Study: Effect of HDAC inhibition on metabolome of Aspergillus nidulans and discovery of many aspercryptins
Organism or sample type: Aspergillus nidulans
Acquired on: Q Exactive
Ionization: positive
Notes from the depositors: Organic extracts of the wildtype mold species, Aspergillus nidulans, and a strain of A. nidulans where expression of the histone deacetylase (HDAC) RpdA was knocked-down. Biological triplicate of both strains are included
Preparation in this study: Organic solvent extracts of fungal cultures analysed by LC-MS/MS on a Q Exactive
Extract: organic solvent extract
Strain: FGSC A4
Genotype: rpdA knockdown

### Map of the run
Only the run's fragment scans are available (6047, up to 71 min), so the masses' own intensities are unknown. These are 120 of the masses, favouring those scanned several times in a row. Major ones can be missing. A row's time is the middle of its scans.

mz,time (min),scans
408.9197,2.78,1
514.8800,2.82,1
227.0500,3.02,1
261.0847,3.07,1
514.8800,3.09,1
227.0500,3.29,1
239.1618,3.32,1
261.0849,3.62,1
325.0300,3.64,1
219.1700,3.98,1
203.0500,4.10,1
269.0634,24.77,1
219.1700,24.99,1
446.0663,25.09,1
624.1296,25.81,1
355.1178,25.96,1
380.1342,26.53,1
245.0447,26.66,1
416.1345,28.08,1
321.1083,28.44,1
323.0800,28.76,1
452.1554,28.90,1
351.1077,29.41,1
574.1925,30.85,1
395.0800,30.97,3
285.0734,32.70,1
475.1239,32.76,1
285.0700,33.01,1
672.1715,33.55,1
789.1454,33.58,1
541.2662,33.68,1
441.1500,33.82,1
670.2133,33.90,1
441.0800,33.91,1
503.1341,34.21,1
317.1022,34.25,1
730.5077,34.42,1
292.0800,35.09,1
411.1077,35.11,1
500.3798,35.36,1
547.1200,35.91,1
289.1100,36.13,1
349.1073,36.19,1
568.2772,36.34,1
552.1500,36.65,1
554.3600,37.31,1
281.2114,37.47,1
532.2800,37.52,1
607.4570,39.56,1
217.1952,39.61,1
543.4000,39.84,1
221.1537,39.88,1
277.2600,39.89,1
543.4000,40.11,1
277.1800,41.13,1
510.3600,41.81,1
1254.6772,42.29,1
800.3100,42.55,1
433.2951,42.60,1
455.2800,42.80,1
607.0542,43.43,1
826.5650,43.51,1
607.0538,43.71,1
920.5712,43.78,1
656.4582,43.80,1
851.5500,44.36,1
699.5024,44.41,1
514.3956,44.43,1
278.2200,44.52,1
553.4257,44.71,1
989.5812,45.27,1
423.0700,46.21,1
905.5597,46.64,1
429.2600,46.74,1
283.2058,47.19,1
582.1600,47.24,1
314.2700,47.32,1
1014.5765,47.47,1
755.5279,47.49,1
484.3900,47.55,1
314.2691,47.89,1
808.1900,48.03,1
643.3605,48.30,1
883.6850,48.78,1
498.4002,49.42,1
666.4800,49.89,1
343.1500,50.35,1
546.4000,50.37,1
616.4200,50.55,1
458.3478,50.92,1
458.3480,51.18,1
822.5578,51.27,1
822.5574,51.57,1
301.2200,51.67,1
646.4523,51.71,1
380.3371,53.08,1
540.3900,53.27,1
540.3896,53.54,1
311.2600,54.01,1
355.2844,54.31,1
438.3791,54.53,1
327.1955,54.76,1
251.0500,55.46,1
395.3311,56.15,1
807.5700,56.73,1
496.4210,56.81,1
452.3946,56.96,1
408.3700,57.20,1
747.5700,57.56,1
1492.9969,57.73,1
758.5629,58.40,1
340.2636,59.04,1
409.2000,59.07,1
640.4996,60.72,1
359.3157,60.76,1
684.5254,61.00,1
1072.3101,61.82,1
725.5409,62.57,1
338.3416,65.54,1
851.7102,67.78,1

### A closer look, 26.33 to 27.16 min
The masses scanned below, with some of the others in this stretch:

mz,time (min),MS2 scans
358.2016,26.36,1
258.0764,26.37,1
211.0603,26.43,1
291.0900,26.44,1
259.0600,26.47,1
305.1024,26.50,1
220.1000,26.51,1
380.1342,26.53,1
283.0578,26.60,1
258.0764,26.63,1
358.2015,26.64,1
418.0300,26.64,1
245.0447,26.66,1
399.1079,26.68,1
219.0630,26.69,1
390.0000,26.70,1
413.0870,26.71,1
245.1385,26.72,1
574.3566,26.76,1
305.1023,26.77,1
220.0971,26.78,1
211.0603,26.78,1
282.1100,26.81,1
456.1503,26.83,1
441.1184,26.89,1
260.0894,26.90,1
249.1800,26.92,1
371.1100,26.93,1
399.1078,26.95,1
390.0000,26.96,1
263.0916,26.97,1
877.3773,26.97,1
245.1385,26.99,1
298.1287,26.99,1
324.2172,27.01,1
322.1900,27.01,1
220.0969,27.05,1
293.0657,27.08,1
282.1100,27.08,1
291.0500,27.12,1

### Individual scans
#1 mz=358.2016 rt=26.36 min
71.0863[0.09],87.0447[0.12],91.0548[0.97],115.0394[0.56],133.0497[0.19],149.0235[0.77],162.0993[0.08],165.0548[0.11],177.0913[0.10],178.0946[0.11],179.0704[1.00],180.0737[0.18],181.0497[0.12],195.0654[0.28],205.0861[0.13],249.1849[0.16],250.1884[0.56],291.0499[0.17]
Ion C21H28NO4+, likely [M+NH4]+ of C21H24O4; structure open. Estimated probability 0.93.
Fragment ions: 249.1849 = C16H25O2+ | 205.0861 = C12H13O3+ | 195.0654 = C10H11O4+ | 181.0497 = C9H9O4+ | 179.0704 = C10H11O3+ | 177.0913 = C11H13O2+ | 165.0548 = C9H9O3+ | 149.0235 = C8H5O3+ | 133.0497 = C5H9O4+ | 115.0394 = C5H7O3+ | 91.0548 = C7H7+ | 87.0447 = C4H7O2+ | 71.0863 = C5H11+

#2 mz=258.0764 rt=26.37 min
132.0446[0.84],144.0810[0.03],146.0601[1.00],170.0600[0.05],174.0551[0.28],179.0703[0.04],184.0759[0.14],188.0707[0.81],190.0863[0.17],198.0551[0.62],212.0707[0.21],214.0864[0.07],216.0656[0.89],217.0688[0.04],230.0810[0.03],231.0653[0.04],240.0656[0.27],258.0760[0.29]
Ion C14H12NO4+, likely [M+H]+ of C14H11NO4; structure open. Estimated probability 0.85.
Fragment ions: 258.0760 = C14H12NO4+ precursor | 240.0656 = C14H10NO3+ (loss of H2O) | 231.0653 = C13H11O4+ (loss of HCN) | 216.0656 = C12H10NO3+ (loss of C2H2O) | 214.0864 = C13H12NO2+ (loss of CO2) | 212.0707 = C13H10NO2+ (loss of CH2O2) | 198.0551 = C12H8NO2+ (loss of C2H4O2) | 188.0707 = C11H10NO2+ (loss of C3H2O2) | 184.0759 = C12H10NO+ (loss of C2H2O3) | 174.0551 = C10H8NO2+ (loss of C4H4O2) | 170.0600 = C11H8NO+ (loss of C3H4O3) | 146.0601 = C9H8NO+ | 132.0446 = C8H6NO+

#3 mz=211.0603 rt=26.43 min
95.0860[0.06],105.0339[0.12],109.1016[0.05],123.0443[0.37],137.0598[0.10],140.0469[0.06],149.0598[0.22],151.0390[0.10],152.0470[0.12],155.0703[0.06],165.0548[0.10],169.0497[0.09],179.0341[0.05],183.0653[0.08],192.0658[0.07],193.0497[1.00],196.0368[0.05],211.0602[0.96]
Ion C10H11O5+, likely [M+H]+ of C10H10O5; structure open. Estimated probability 0.96.
Fragment ions: 211.0602 = C10H11O5+ precursor | 193.0497 = C10H9O4+ (loss of H2O) | 183.0653 = C9H11O4+ (loss of CO) | 179.0341 = C9H7O4+ (loss of CH4O) | 169.0497 = C8H9O4+ (loss of C2H2O) | 165.0548 = C9H9O3+ (loss of CH2O2) | 155.0703 = C8H11O3+ (loss of C2O2) | 152.0470 = C8H8O3+• | 151.0390 = C8H7O3+ (loss of C2H4O2) | 149.0598 = C9H9O2+ (loss of CH2O3) | 137.0598 = C8H9O2+ (loss of C2H2O3) | 123.0443 = C7H7O2+ (loss of C3H4O3) | 105.0339 = C7H5O+ | 95.0860 = C7H11+

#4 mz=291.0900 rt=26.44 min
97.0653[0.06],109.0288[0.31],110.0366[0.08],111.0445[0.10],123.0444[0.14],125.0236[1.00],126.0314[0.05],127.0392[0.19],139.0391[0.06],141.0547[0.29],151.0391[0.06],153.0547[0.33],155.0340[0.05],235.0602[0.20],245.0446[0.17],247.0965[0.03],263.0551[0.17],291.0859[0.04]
Tentative composition C12H19O6S+. Estimated probability 0.65.
Fragment ions: 155.0340 = C7H7O4+ | 153.0547 = C8H9O3+ | 151.0391 = C8H7O3+ | 141.0547 = C7H9O3+ | 139.0391 = C7H7O3+ | 127.0392 = C6H7O3+ | 125.0236 = C6H5O3+ | 123.0444 = C7H7O2+ | 111.0445 = C6H7O2+ | 109.0288 = C6H5O2+ | 97.0653 = C6H9O+

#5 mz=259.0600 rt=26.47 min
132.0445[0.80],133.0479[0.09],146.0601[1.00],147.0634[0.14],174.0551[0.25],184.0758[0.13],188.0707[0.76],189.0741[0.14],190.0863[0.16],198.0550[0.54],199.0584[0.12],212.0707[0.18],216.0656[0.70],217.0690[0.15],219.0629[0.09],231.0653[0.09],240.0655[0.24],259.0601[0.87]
Likely calcium adduct ion: CaC8H15N2O5+. Estimated probability 0.51.

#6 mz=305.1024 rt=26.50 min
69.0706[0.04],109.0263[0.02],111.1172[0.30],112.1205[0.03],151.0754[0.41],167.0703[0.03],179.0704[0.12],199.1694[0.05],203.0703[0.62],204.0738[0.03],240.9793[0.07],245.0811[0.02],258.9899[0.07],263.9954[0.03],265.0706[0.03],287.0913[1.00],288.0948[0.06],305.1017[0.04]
Ion C16H17O6+, likely [M+H]+ of C16H16O6; structure open. Estimated probability 0.99.
Fragment ions: 305.1017 = C16H17O6+ precursor | 287.0913 = C16H15O5+ (loss of H2O) | 203.0703 = C12H11O3+ | 179.0704 = C10H11O3+ | 151.0754 = C9H11O2+ | 69.0706 = C5H9+

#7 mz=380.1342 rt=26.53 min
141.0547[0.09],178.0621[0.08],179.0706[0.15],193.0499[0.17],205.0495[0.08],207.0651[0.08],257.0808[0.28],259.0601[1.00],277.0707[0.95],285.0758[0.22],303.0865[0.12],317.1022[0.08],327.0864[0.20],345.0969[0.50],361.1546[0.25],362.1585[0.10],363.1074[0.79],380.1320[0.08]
Composition C18H22NO8+; not identified further. Estimated probability 1.00.
Fragment ions: 380.1320 = C18H22NO8+ precursor | 363.1074 = C18H19O8+ (loss of NH3) | 345.0969 = C18H17O7+ (loss of H2O + NH3) | 327.0864 = C18H15O6+ (loss of 2 H2O + NH3) | 317.1022 = C17H17O6+ (loss of CH5NO2) | 303.0865 = C16H15O6+ (loss of C2H7NO2) | 285.0758 = C16H13O5+ | 277.0707 = C14H13O6+ | 259.0601 = C14H11O5+ | 257.0808 = C15H13O4+ | 207.0651 = C11H11O4+ | 205.0495 = C11H9O4+ | 193.0499 = C10H9O4+ | 179.0706 = C10H11O3+ | 141.0547 = C7H9O3+

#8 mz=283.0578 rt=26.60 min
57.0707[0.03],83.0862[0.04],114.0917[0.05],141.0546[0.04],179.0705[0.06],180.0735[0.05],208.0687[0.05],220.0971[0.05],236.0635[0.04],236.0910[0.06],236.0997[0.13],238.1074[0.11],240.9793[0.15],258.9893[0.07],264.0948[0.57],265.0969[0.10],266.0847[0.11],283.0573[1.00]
Tentative composition C14H12NaO5+. This ion alone may not settle the call. Much of the strong signal is not assigned to this ion.

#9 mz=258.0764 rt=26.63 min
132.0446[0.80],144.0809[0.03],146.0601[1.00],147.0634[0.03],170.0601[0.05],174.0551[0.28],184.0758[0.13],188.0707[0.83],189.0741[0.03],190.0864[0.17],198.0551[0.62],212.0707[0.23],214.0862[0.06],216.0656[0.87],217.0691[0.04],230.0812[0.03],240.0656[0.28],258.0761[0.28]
Ion C14H12NO4+, likely [M+H]+ of C14H11NO4; structure open. Estimated probability 0.85.
Fragment ions: 258.0761 = C14H12NO4+ precursor | 240.0656 = C14H10NO3+ (loss of H2O) | 216.0656 = C12H10NO3+ (loss of C2H2O) | 214.0862 = C13H12NO2+ (loss of CO2) | 212.0707 = C13H10NO2+ (loss of CH2O2) | 198.0551 = C12H8NO2+ (loss of C2H4O2) | 188.0707 = C11H10NO2+ (loss of C3H2O2) | 184.0758 = C12H10NO+ (loss of C2H2O3) | 174.0551 = C10H8NO2+ (loss of C4H4O2) | 170.0601 = C11H8NO+ (loss of C3H4O3) | 146.0601 = C9H8NO+ | 132.0446 = C8H6NO+

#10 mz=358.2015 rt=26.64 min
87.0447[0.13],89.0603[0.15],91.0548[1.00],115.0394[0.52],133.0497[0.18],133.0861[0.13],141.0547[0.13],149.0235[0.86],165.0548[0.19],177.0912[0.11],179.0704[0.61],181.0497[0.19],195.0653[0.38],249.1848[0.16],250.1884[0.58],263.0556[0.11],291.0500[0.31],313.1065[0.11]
Ion C21H28NO4+, likely [M+NH4]+ of C21H24O4; structure open. Estimated probability 0.92.
Fragment ions: 249.1848 = C16H25O2+ | 195.0653 = C10H11O4+ | 181.0497 = C9H9O4+ | 179.0704 = C10H11O3+ | 177.0912 = C11H13O2+ | 165.0548 = C9H9O3+ | 149.0235 = C8H5O3+ | 141.0547 = C7H9O3+ | 133.0497 = C5H9O4+ | 115.0394 = C5H7O3+ | 91.0548 = C7H7+ | 87.0447 = C4H7O2+

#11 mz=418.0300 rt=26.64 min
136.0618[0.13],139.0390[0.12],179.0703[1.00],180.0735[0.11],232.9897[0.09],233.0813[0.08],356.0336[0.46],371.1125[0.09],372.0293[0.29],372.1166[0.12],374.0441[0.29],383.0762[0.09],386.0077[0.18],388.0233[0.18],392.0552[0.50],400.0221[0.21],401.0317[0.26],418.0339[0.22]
Small ions: 136.0618 C5H6N5+.

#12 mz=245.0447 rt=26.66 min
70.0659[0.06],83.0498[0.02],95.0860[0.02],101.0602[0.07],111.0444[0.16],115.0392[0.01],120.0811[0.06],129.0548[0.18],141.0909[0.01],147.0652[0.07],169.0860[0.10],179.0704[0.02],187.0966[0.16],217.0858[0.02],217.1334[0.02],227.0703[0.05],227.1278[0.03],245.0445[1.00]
Small ions: 101.0602 C5H9O2+, 70.0659 C4H8N+. Possible markers: 70.0659 (proline immonium).

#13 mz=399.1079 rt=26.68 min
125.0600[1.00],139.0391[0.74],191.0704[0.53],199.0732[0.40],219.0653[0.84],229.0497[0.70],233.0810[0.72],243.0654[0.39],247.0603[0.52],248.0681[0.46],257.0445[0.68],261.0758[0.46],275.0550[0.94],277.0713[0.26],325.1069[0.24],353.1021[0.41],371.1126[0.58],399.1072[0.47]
Composition C21H19O8+; not identified further. Estimated probability 0.99.
Fragment ions: 399.1072 = C21H19O8+ precursor | 371.1126 = C20H19O7+ (loss of CO) | 353.1021 = C20H17O6+ (loss of CH2O2) | 277.0713 = C14H13O6+ | 275.0550 = C14H11O6+ | 261.0758 = C14H13O5+ | 257.0445 = C14H9O5+ | 248.0681 = C13H12O5+• | 247.0603 = C13H11O5+ | 243.0654 = C14H11O4+ | 233.0810 = C13H13O4+ | 229.0497 = C13H9O4+ | 219.0653 = C12H11O4+ | 191.0704 = C11H11O3+ | 139.0391 = C7H7O3+ | 125.0600 = C7H9O2+

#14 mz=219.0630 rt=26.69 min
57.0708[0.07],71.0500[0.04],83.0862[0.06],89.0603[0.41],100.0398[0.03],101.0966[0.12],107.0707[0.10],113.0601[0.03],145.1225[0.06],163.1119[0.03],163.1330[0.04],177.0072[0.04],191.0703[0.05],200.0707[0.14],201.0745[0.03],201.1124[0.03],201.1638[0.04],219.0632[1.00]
Ion C10H12NaO4+, likely [M+Na]+ of C10H12O4; structure open. Estimated probability 0.93.
Possible structures for C10H12O4 [M+Na]+ (probability): Cantharidin, CC12C(=O)OC(=O)C1(C)C1CCC2O1 (0.34) | something else (0.66)
Fragment ions: 219.0632 = C10H12NaO4+ precursor | 113.0601 = C6H9O2+ | 89.0603 = C4H9O2+ | 83.0862 = C6H11+ | 71.0500 = C4H7O+ | 57.0708 = C4H9+

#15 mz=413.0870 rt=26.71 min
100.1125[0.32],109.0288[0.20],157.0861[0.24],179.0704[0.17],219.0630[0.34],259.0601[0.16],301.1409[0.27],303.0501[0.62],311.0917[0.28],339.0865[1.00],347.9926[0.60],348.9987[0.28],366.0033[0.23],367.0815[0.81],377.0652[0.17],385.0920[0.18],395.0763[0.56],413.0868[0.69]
Composition C21H17O9+; not identified further. Estimated probability 0.98.
Fragment ions: 413.0868 = C21H17O9+ precursor | 395.0763 = C21H15O8+ (loss of H2O) | 385.0920 = C20H17O8+ (loss of CO) | 367.0815 = C20H15O7+ (loss of CH2O2) | 339.0865 = C19H15O6+ (loss of C2H2O3) | 311.0917 = C18H15O5+ | 303.0501 = C15H11O7+ | 259.0601 = C14H11O5+ | 179.0704 = C10H11O3+ | 109.0288 = C6H5O2+

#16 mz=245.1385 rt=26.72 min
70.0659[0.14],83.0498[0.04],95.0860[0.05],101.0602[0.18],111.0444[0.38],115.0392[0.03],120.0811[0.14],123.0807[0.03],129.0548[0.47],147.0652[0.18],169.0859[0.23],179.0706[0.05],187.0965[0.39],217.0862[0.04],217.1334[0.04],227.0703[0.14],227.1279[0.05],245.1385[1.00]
Best formula C12H20O5 as [M+H]+; not identified further.
Fragment ions: 245.1385 = C12H21O5+ precursor | 227.1279 = C12H19O4+ (loss of H2O) | 187.0965 = C9H15O4+ (loss of C3H6O) | 179.0706 = C10H11O3+ | 169.0859 = C9H13O3+ (loss of C3H8O2) | 147.0652 = C6H11O4+ (loss of C6H10O) | 129.0548 = C6H9O3+ | 123.0807 = C8H11O+ | 115.0392 = C5H7O3+ | 111.0444 = C6H7O2+ | 101.0602 = C5H9O2+ | 95.0860 = C7H11+ | 83.0498 = C5H7O+

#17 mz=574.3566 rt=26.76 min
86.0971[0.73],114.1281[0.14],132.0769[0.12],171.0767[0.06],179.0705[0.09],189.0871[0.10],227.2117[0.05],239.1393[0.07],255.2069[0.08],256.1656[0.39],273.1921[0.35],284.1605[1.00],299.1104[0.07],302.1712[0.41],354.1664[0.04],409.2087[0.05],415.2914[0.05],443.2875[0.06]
Small ions: 171.0767 C7H11N2O3+, 114.1281 C7H16N+, 86.0971 C5H12N+. Possible markers: 86.0971 (leucine or isoleucine immonium).

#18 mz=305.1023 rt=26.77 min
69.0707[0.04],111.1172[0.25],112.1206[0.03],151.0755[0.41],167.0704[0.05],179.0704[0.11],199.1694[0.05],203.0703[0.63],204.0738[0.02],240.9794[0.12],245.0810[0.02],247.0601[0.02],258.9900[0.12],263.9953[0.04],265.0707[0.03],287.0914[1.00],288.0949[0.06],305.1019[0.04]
Ion C16H17O6+, likely [M+H]+ of C16H16O6; structure open. Estimated probability 0.99.
Fragment ions: 305.1019 = C16H17O6+ precursor | 287.0914 = C16H15O5+ (loss of H2O) | 203.0703 = C12H11O3+ | 179.0704 = C10H11O3+ | 167.0704 = C9H11O3+ | 151.0755 = C9H11O2+ | 69.0707 = C5H9+

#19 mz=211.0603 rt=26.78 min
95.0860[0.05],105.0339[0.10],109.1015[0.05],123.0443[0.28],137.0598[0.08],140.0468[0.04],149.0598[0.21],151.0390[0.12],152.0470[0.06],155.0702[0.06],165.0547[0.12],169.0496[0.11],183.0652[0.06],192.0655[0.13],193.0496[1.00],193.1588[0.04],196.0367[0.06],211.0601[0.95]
Ion C10H11O5+, likely [M+H]+ of C10H10O5; structure open. Estimated probability 0.96.
Fragment ions: 211.0601 = C10H11O5+ precursor | 193.0496 = C10H9O4+ (loss of H2O) | 183.0652 = C9H11O4+ (loss of CO) | 169.0496 = C8H9O4+ (loss of C2H2O) | 165.0547 = C9H9O3+ (loss of CH2O2) | 155.0702 = C8H11O3+ (loss of C2O2) | 151.0390 = C8H7O3+ (loss of C2H4O2) | 149.0598 = C9H9O2+ (loss of CH2O3) | 137.0598 = C8H9O2+ (loss of C2H2O3) | 123.0443 = C7H7O2+ (loss of C3H4O3) | 105.0339 = C7H5O+ | 95.0860 = C7H11+

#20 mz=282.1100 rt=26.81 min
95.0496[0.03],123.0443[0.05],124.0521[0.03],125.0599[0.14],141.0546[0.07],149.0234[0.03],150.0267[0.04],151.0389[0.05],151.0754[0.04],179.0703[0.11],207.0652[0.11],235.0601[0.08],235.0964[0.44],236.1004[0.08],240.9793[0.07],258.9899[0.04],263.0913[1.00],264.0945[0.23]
Small ions: 125.0599 C7H9O2+, 123.0443 C7H7O2+.

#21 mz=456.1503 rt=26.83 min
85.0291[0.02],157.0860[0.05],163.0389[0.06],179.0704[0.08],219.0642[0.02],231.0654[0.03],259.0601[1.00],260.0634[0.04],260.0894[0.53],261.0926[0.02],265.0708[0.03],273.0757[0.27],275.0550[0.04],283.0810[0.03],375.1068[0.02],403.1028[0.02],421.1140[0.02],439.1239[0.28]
Ion C20H26NO11+, likely [M+NH4]+ of C20H22O11; structure open. Estimated probability 0.98.
Fragment ions: 439.1239 = C20H23O11+ (loss of NH3) | 275.0550 = C14H11O6+ | 273.0757 = C15H13O5+ | 260.0894 = C11H16O7+• | 259.0601 = C14H11O5+ | 179.0704 = C10H11O3+ | 163.0389 = C9H7O3+ | 157.0860 = C8H13O3+

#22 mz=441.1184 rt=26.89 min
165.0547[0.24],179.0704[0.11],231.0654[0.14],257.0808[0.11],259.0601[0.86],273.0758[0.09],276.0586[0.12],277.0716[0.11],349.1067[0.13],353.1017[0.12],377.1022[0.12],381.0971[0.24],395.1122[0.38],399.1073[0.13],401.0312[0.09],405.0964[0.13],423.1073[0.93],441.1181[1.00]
Ion C23H21O9+, likely [M+H]+ of C23H20O9; structure open. Estimated probability 0.91.
Fragment ions: 441.1181 = C23H21O9+ precursor | 381.0971 = C21H17O7+ (loss of C2H4O2) | 377.1022 = C22H17O6+ (loss of CH2O2 + H2O) | 277.0716 = C14H13O6+ | 273.0758 = C15H13O5+ | 259.0601 = C14H11O5+ | 257.0808 = C15H13O4+ | 231.0654 = C13H11O4+ | 179.0704 = C10H11O3+ | 165.0547 = C9H9O3+

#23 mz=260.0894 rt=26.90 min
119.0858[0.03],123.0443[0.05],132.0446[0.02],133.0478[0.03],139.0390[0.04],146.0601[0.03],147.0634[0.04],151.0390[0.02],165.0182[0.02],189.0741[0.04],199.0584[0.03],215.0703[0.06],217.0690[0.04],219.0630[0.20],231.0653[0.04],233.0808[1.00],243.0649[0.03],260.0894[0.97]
Tentative composition C12H15NNaO4+.

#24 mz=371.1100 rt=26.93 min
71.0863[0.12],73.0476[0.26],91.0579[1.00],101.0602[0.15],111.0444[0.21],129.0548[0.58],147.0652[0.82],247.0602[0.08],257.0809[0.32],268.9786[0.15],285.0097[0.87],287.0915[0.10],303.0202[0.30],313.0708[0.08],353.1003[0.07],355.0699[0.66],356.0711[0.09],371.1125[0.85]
Small ions: 129.0548 C6H9O3+, 111.0444 C6H7O2+, 101.0602 C5H9O2+, 71.0863 C5H11+.

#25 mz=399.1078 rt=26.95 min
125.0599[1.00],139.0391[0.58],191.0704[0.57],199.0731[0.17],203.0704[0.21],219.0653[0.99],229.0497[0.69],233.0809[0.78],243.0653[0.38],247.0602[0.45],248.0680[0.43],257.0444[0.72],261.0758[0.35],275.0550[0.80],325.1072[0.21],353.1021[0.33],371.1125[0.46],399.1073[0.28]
Composition C21H19O8+; not identified further. Estimated probability 0.99.
Fragment ions: 399.1073 = C21H19O8+ precursor | 371.1125 = C20H19O7+ (loss of CO) | 353.1021 = C20H17O6+ (loss of CH2O2) | 325.1072 = C19H17O5+ (loss of C2H2O3) | 275.0550 = C14H11O6+ | 261.0758 = C14H13O5+ | 257.0444 = C14H9O5+ | 248.0680 = C13H12O5+• | 247.0602 = C13H11O5+ | 243.0653 = C14H11O4+ | 233.0809 = C13H13O4+ | 229.0497 = C13H9O4+ | 219.0653 = C12H11O4+ | 203.0704 = C12H11O3+ | 191.0704 = C11H11O3+ | 139.0391 = C7H7O3+ | 125.0599 = C7H9O2+

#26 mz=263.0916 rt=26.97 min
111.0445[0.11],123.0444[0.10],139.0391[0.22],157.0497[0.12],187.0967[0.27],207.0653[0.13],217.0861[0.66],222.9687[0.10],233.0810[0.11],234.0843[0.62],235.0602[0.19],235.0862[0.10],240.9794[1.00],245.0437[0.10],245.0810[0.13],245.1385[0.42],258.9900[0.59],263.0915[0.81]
Ion C14H15O5+, likely [M+H]+ of C14H14O5; structure open.

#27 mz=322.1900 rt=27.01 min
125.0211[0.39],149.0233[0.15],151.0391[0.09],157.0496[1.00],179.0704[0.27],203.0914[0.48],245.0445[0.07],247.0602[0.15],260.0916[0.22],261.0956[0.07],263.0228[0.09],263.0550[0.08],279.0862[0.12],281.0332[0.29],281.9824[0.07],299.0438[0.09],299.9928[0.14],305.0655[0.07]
Unknown.

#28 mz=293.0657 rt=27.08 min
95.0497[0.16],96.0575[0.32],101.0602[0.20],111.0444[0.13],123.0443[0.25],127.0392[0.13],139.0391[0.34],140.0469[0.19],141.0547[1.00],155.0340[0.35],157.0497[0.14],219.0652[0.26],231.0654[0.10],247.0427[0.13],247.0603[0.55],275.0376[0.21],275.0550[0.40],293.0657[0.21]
Ion C14H13O7+, likely [M+H]+ of C14H12O7; structure open. Estimated probability 0.92.
Fragment ions: 293.0657 = C14H13O7+ precursor | 275.0550 = C14H11O6+ (loss of H2O) | 247.0603 = C13H11O5+ (loss of CH2O2) | 231.0654 = C13H11O4+ (loss of CH2O3) | 219.0652 = C12H11O4+ (loss of C2H2O3) | 157.0497 = C7H9O4+ | 155.0340 = C7H7O4+ | 141.0547 = C7H9O3+ | 140.0469 = C7H8O3+• | 139.0391 = C7H7O3+ | 127.0392 = C6H7O3+ | 123.0443 = C7H7O2+ | 111.0444 = C6H7O2+ | 95.0497 = C6H7O+

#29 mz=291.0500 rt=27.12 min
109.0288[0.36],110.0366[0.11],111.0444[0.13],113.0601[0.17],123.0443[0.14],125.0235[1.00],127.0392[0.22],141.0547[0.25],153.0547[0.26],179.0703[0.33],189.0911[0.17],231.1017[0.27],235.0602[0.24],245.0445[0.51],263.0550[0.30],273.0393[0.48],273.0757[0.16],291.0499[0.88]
Ion C14H11O7+, likely [M+H]+ of C14H10O7; structure open. Estimated probability 0.97.
Possible structures for C14H10O7 [M+H]+ (probability): 3-(5-formyl-2,3-dihydroxyphenoxy)-4,5-dihydroxybenzaldehyde, O=Cc1cc(O)c(O)c(Oc2cc(C=O)cc(O)c2O)c1 (0.34) | something else (0.66)
Fragment ions: 291.0499 = C14H11O7+ precursor | 273.0393 = C14H9O6+ (loss of H2O) | 263.0550 = C13H11O6+ (loss of CO) | 245.0445 = C13H9O5+ (loss of CH2O2) | 235.0602 = C12H11O5+ (loss of C2O2) | 127.0392 = C6H7O3+ | 125.0235 = C6H5O3+ | 123.0443 = C7H7O2+ | 111.0444 = C6H7O2+ | 110.0366 = C6H6O2+• | 109.0288 = C6H5O2+

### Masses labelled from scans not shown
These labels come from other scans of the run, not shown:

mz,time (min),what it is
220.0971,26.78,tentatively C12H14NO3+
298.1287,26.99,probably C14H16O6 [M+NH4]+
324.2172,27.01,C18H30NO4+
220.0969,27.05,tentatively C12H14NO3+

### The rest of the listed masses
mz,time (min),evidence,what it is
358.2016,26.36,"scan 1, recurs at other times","probably C21H24O4 [M+NH4]+ (perhaps background, or a peak's tail)"
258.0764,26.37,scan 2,probably C14H11NO4 [M+H]+
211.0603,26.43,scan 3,probably C10H10O5 [M+H]+
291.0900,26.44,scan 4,tentatively C12H19O6S+
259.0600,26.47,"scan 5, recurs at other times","probably a calcium adduct ion (perhaps background, or a peak's tail)"
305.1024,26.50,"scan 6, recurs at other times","probably C16H16O6 [M+H]+ (perhaps background, or a peak's tail)"
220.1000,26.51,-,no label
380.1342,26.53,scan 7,C18H22NO8+
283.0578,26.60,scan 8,tentatively C14H12NaO5+ (the spectrum may be mixed)
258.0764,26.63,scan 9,probably C14H11NO4 [M+H]+
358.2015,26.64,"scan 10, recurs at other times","probably C21H24O4 [M+NH4]+ (perhaps background, or a peak's tail)"
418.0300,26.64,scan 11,no label
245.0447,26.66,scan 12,no label
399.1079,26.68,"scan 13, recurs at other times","C21H19O8+ (perhaps background, or a peak's tail)"
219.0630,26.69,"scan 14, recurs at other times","probably C10H12O4 [M+Na]+ (perhaps background, or a peak's tail)"
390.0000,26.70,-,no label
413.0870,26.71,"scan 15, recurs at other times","C21H17O9+ (perhaps background, or a peak's tail)"
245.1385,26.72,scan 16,probably C12H20O5 [M+H]+
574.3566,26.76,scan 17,no label
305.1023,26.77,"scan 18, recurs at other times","probably C16H16O6 [M+H]+ (perhaps background, or a peak's tail)"
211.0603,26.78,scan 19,probably C10H10O5 [M+H]+
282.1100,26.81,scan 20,no label
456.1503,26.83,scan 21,probably C20H22O11 [M+NH4]+
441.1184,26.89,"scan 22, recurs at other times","probably C23H20O9 [M+H]+ (perhaps background, or a peak's tail)"
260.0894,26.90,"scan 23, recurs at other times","tentatively C12H15NNaO4+ (perhaps background, or a peak's tail)"
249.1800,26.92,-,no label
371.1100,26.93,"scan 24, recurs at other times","no label (perhaps background, or a peak's tail)"
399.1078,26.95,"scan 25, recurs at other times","C21H19O8+ (perhaps background, or a peak's tail)"
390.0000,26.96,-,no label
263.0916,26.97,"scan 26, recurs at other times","probably C14H14O5 [M+H]+ (perhaps background, or a peak's tail)"
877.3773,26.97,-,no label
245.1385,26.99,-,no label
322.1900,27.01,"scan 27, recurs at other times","no label (perhaps background, or a peak's tail)"
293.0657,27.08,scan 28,probably C14H12O7 [M+H]+
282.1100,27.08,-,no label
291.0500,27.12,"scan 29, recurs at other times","probably C14H10O7 [M+H]+ (perhaps background, or a peak's tail)"